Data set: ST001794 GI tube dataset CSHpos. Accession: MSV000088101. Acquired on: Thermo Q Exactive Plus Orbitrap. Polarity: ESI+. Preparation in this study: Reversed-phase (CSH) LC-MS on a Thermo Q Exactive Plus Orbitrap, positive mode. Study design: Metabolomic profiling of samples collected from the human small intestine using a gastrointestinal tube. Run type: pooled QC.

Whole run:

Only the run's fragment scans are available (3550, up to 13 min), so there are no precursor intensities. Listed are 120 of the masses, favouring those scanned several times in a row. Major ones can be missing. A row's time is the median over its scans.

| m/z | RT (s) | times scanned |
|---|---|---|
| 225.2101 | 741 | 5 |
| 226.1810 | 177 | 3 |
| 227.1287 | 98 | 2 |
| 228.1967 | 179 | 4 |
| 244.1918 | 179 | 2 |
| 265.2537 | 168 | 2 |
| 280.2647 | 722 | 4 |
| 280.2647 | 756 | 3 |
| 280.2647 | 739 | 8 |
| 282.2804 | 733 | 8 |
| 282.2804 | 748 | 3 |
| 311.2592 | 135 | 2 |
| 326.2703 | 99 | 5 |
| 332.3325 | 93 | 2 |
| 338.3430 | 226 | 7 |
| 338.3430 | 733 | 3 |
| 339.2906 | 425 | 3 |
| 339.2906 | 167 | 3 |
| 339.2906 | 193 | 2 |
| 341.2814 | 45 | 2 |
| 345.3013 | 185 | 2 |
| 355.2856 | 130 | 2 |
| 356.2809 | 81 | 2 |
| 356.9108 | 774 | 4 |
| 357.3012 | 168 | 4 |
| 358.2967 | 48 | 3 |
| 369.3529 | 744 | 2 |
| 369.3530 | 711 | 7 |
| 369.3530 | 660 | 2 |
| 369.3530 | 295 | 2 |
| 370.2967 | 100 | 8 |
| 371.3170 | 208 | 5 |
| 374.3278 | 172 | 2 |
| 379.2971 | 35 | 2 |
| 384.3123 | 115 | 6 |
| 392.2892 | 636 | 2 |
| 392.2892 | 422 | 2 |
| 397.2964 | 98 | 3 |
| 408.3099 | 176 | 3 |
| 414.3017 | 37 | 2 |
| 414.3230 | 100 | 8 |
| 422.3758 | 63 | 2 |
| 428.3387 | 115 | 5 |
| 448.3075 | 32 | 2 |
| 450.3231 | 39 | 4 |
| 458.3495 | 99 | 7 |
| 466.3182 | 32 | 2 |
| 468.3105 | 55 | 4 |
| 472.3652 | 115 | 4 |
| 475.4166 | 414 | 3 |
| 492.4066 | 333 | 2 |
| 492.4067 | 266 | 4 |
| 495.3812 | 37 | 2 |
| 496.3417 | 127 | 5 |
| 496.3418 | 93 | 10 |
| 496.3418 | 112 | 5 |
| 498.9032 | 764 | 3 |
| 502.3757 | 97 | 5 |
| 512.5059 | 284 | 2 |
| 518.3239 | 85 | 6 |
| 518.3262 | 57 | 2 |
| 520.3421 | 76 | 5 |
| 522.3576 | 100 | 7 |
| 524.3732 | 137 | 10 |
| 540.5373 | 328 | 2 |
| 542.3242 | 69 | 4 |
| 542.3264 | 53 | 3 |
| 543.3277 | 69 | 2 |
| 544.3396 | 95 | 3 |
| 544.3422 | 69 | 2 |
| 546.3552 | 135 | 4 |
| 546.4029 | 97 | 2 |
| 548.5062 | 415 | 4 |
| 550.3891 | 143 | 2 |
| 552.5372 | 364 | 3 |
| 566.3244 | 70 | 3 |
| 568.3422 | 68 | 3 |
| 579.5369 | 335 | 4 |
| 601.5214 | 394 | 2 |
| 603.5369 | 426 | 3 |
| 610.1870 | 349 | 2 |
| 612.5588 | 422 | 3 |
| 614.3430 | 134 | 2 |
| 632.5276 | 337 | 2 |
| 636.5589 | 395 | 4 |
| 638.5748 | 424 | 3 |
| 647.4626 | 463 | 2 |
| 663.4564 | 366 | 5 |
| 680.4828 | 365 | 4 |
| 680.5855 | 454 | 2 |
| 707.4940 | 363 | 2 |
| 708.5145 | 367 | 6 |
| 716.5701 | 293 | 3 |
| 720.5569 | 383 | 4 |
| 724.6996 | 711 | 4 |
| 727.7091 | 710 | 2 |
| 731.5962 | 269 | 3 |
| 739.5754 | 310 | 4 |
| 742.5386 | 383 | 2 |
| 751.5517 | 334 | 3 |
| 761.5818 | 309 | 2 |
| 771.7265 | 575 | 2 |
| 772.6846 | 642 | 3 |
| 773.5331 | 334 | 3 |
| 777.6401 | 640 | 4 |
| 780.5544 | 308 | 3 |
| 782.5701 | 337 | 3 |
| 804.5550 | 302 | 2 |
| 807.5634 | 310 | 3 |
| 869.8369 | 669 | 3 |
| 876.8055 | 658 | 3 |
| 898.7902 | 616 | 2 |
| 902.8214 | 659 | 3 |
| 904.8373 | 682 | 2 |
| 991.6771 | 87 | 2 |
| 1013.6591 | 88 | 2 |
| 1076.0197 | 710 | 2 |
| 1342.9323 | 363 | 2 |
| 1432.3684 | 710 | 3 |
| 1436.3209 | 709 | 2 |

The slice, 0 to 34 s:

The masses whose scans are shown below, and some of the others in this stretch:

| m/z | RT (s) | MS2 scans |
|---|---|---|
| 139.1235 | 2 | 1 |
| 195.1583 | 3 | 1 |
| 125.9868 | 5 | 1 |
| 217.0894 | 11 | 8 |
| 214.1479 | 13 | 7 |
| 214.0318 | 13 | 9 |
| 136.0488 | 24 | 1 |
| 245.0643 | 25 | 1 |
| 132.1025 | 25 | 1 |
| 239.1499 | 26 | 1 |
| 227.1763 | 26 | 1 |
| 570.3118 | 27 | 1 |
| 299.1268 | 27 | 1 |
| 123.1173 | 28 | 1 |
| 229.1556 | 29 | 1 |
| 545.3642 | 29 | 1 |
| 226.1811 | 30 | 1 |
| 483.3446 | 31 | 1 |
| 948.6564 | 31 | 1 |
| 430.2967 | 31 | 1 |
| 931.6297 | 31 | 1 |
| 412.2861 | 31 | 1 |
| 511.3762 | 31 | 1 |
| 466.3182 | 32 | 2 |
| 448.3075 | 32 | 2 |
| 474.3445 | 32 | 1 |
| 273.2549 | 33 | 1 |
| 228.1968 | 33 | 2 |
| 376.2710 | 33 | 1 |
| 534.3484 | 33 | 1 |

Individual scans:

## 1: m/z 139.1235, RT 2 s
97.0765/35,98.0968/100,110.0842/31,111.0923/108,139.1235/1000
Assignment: The ion is C8H15N2+.

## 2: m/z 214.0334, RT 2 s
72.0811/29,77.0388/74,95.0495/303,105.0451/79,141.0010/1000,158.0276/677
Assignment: Formula: undetermined. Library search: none.

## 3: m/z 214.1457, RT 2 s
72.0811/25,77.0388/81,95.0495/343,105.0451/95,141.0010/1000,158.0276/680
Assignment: Fragments with one fitting formula: 95.0495 C6H7O+. Formula: undetermined. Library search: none.

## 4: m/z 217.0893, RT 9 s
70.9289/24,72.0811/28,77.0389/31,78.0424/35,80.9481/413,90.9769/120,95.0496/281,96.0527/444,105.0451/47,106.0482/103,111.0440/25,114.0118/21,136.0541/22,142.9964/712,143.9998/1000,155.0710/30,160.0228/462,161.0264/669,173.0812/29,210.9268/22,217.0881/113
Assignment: Losses from the precursor: C4H8 to 161.0264. Fragments with one fitting formula: 95.0496 C6H7O+. Formula: undetermined. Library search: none.

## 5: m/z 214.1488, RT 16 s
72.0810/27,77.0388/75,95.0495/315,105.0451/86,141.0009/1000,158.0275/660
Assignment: Formula: undetermined. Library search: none.

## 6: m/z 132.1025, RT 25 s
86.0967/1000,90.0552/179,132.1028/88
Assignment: Fragments: 90.0552 C3H8NO2+, 86.0967 C5H12N+. Ion C6H14NO2+, likely [M+H]+ of C6H13NO2; structure open.
Ranked candidates for C6H13NO2 [M+H]+:
Leucine, CC(C)CC(N)C(=O)O: 50%
2-(propylamino)propanoic acid, CCCNC(C)C(=O)O: 4%
2-(propan-2-ylamino)propanoic acid, CC(C)NC(C)C(=O)O: 4%
something else: 42%

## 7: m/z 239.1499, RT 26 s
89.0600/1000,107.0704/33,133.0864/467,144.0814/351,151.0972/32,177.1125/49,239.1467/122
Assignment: Likely pentaethylene glycol, OCCOCCOCCOCCOCCO (C10H22O6, [M+H]+). Class: Organooxygen compounds.
Ranked candidates for C10H22O6 [M+H]+:
pentaethylene glycol, OCCOCCOCCOCCOCCO: 88%
something else: 12%

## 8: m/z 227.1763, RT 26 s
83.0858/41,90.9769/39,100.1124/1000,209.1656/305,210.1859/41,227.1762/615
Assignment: The ion is C12H23N2O2+.

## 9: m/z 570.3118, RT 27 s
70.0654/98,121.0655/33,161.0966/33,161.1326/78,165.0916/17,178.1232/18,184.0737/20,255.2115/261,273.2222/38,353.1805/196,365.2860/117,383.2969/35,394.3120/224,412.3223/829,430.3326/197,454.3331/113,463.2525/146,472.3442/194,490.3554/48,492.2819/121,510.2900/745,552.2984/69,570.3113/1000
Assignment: Fragment formulas: 510.2900 C27H44NO6S+, 412.3223 C27H42NO2+, 394.3120 C27H40NO+, 255.2115 C19H27+. Ion C29H48NO8S+, likely [M+H]+ of C29H47NO8S; structure open. Class: Steroids and steroid derivatives.

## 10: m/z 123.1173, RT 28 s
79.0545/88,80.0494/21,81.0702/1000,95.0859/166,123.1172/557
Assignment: Assigned ions: 95.0859 C7H11+, 81.0702 C6H9+, 79.0545 C6H7+. The ion is C9H15+.

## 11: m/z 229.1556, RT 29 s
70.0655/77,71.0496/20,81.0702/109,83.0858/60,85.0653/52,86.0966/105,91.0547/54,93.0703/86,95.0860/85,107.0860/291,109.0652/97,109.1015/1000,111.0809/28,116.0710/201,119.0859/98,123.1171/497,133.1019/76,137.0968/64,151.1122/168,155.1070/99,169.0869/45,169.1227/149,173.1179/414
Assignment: Tentative composition C11H21N2O3+.

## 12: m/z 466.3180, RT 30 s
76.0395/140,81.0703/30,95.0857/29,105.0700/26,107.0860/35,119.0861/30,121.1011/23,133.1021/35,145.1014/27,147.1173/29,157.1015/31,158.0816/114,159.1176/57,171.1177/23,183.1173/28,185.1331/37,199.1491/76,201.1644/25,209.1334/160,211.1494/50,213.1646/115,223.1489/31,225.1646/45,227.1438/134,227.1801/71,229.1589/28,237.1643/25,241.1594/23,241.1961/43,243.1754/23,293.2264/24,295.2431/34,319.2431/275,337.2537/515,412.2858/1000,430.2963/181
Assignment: Putatively glycocholic acid (C26H43NO6, [M+H]+): CC(CCC(=O)NCC(=O)O)C1CCC2C3C(O)CC4CC(O)CCC4(C)C3CC(O)C12C

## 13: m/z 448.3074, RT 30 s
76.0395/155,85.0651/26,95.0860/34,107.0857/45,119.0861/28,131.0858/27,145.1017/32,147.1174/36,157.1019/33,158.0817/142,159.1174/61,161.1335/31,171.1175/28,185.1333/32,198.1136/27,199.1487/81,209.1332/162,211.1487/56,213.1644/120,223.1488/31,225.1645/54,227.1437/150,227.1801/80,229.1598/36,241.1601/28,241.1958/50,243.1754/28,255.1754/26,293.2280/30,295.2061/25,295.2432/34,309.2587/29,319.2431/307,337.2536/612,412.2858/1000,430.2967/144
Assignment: The ion is C26H42NO5+.

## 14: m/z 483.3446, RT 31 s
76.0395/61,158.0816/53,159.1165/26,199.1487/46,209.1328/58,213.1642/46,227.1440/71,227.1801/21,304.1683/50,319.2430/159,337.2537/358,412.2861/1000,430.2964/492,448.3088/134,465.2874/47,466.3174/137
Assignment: Comes out with scan 12, and together they fit one molecule, C26H43NO6, as [M+H]+ there and [M+NH4]+ here. C26H43NO6, [M+NH4]+: glycocholic acid or an isomer (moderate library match). CC(CCC(=O)NCC(=O)O)C1CCC2C3C(O)CC4CC(O)CCC4(C)C3CC(O)C12C

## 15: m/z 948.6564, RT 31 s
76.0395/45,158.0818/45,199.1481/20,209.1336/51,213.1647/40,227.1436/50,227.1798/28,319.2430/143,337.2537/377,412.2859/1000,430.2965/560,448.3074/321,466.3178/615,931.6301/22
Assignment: Elutes with scan 12, and the two masses fit one molecule, C26H43NO6, as [M+H]+ there and [2M+NH4]+ here. [2M+NH4]+ of C26H43NO6; best candidate, uncertain: glycocholic acid, CC(CCC(=O)NCC(=O)O)C1CCC2C3C(O)CC4CC(O)CCC4(C)C3CC(O)C12C. Another ion of the same compound would help confirm this.

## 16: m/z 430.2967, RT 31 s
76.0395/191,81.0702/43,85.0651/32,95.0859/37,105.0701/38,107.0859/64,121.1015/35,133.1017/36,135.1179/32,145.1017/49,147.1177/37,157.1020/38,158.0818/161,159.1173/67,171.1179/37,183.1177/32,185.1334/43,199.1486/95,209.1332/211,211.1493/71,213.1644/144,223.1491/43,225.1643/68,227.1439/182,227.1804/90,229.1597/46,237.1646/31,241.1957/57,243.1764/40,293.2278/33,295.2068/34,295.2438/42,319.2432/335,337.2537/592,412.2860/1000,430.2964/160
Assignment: Appears at about the same time as scan 12, and together they fit one molecule, C26H43NO6, as [M+H]+ there and [M+H-2H2O]+ here. The ion is then C26H40NO4+.

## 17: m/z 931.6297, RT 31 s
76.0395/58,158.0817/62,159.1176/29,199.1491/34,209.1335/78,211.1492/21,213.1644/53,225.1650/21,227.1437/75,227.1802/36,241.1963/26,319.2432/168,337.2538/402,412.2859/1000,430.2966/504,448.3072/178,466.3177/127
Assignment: Comes out with scan 12, and together they fit one molecule, C26H43NO6, as [M+H]+ there and [2M+H]+ here. That would make the ion C52H87N2O12+.

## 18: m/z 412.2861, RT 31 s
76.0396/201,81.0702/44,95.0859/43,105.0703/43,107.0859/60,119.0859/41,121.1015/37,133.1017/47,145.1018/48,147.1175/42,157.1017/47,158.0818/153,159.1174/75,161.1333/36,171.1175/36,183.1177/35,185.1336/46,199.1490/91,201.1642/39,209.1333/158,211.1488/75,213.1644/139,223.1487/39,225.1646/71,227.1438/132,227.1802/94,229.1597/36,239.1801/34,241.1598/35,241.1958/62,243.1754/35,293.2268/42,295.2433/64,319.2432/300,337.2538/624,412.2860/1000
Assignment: The ion is C26H38NO3+. Class: Steroids and steroid derivatives. May be an in-source fragment.

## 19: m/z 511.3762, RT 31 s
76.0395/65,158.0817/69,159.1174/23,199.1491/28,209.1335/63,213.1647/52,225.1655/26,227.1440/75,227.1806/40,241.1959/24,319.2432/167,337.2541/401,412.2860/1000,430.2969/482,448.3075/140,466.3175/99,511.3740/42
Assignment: Ion C28H51N2O6+, likely [M+NH4]+ of C28H47NO6; structure open.

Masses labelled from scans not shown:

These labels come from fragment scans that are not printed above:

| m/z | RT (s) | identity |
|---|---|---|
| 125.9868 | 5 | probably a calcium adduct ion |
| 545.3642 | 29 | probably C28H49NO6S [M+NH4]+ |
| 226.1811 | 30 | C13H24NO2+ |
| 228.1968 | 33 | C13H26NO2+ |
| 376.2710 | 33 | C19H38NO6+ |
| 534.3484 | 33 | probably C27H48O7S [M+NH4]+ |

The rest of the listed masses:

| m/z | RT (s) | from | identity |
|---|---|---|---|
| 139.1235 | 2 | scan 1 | C8H15N2+ |
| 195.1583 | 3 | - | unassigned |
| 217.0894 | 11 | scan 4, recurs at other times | unassigned (perhaps background, or a peak's tail) |
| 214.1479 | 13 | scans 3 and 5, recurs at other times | unassigned (perhaps background, or a peak's tail) |
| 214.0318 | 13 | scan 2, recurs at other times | unassigned (perhaps background, or a peak's tail) |
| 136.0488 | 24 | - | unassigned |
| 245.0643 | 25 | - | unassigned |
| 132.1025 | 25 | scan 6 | probably C6H13NO2 [M+H]+ |
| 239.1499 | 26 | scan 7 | likely pentaethylene glycol, C10H22O6 [M+H]+, usually a lab contaminant |
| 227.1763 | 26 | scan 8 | C12H23N2O2+ |
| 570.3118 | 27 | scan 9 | probably C29H47NO8S [M+H]+ |
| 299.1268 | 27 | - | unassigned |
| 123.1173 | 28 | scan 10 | C9H15+ |
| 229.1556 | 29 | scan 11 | tentatively C11H21N2O3+ |
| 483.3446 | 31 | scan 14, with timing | probably [M+NH4]+ of the molecule that gives 466.3182 (putatively glycocholic acid) |
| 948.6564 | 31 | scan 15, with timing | probably [2M+NH4]+ of the molecule that gives 466.3182 (putatively glycocholic acid) |
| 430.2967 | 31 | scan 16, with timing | probably [M+H-2H2O]+ of the molecule that gives 466.3182 (putatively glycocholic acid) |
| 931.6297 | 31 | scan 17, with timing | probably [2M+H]+ of the molecule that gives 466.3182 (putatively glycocholic acid) |
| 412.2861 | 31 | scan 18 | C26H38NO3+ |
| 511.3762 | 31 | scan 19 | probably C28H47NO6 [M+NH4]+ |
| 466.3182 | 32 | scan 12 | putatively glycocholic acid, C26H43NO6 [M+H]+ |
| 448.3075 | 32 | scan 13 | C26H42NO5+ |
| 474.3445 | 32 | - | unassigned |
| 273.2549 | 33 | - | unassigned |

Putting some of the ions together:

- At 32 s, 5 masses probably come from one molecule, putatively glycocholic acid (C26H43NO6): 466.3182 [M+H]+, 483.3446 [M+NH4]+, 430.2967 [M+H-2H2O]+, 931.6297 [2M+H]+ and 948.6564 [2M+NH4]+.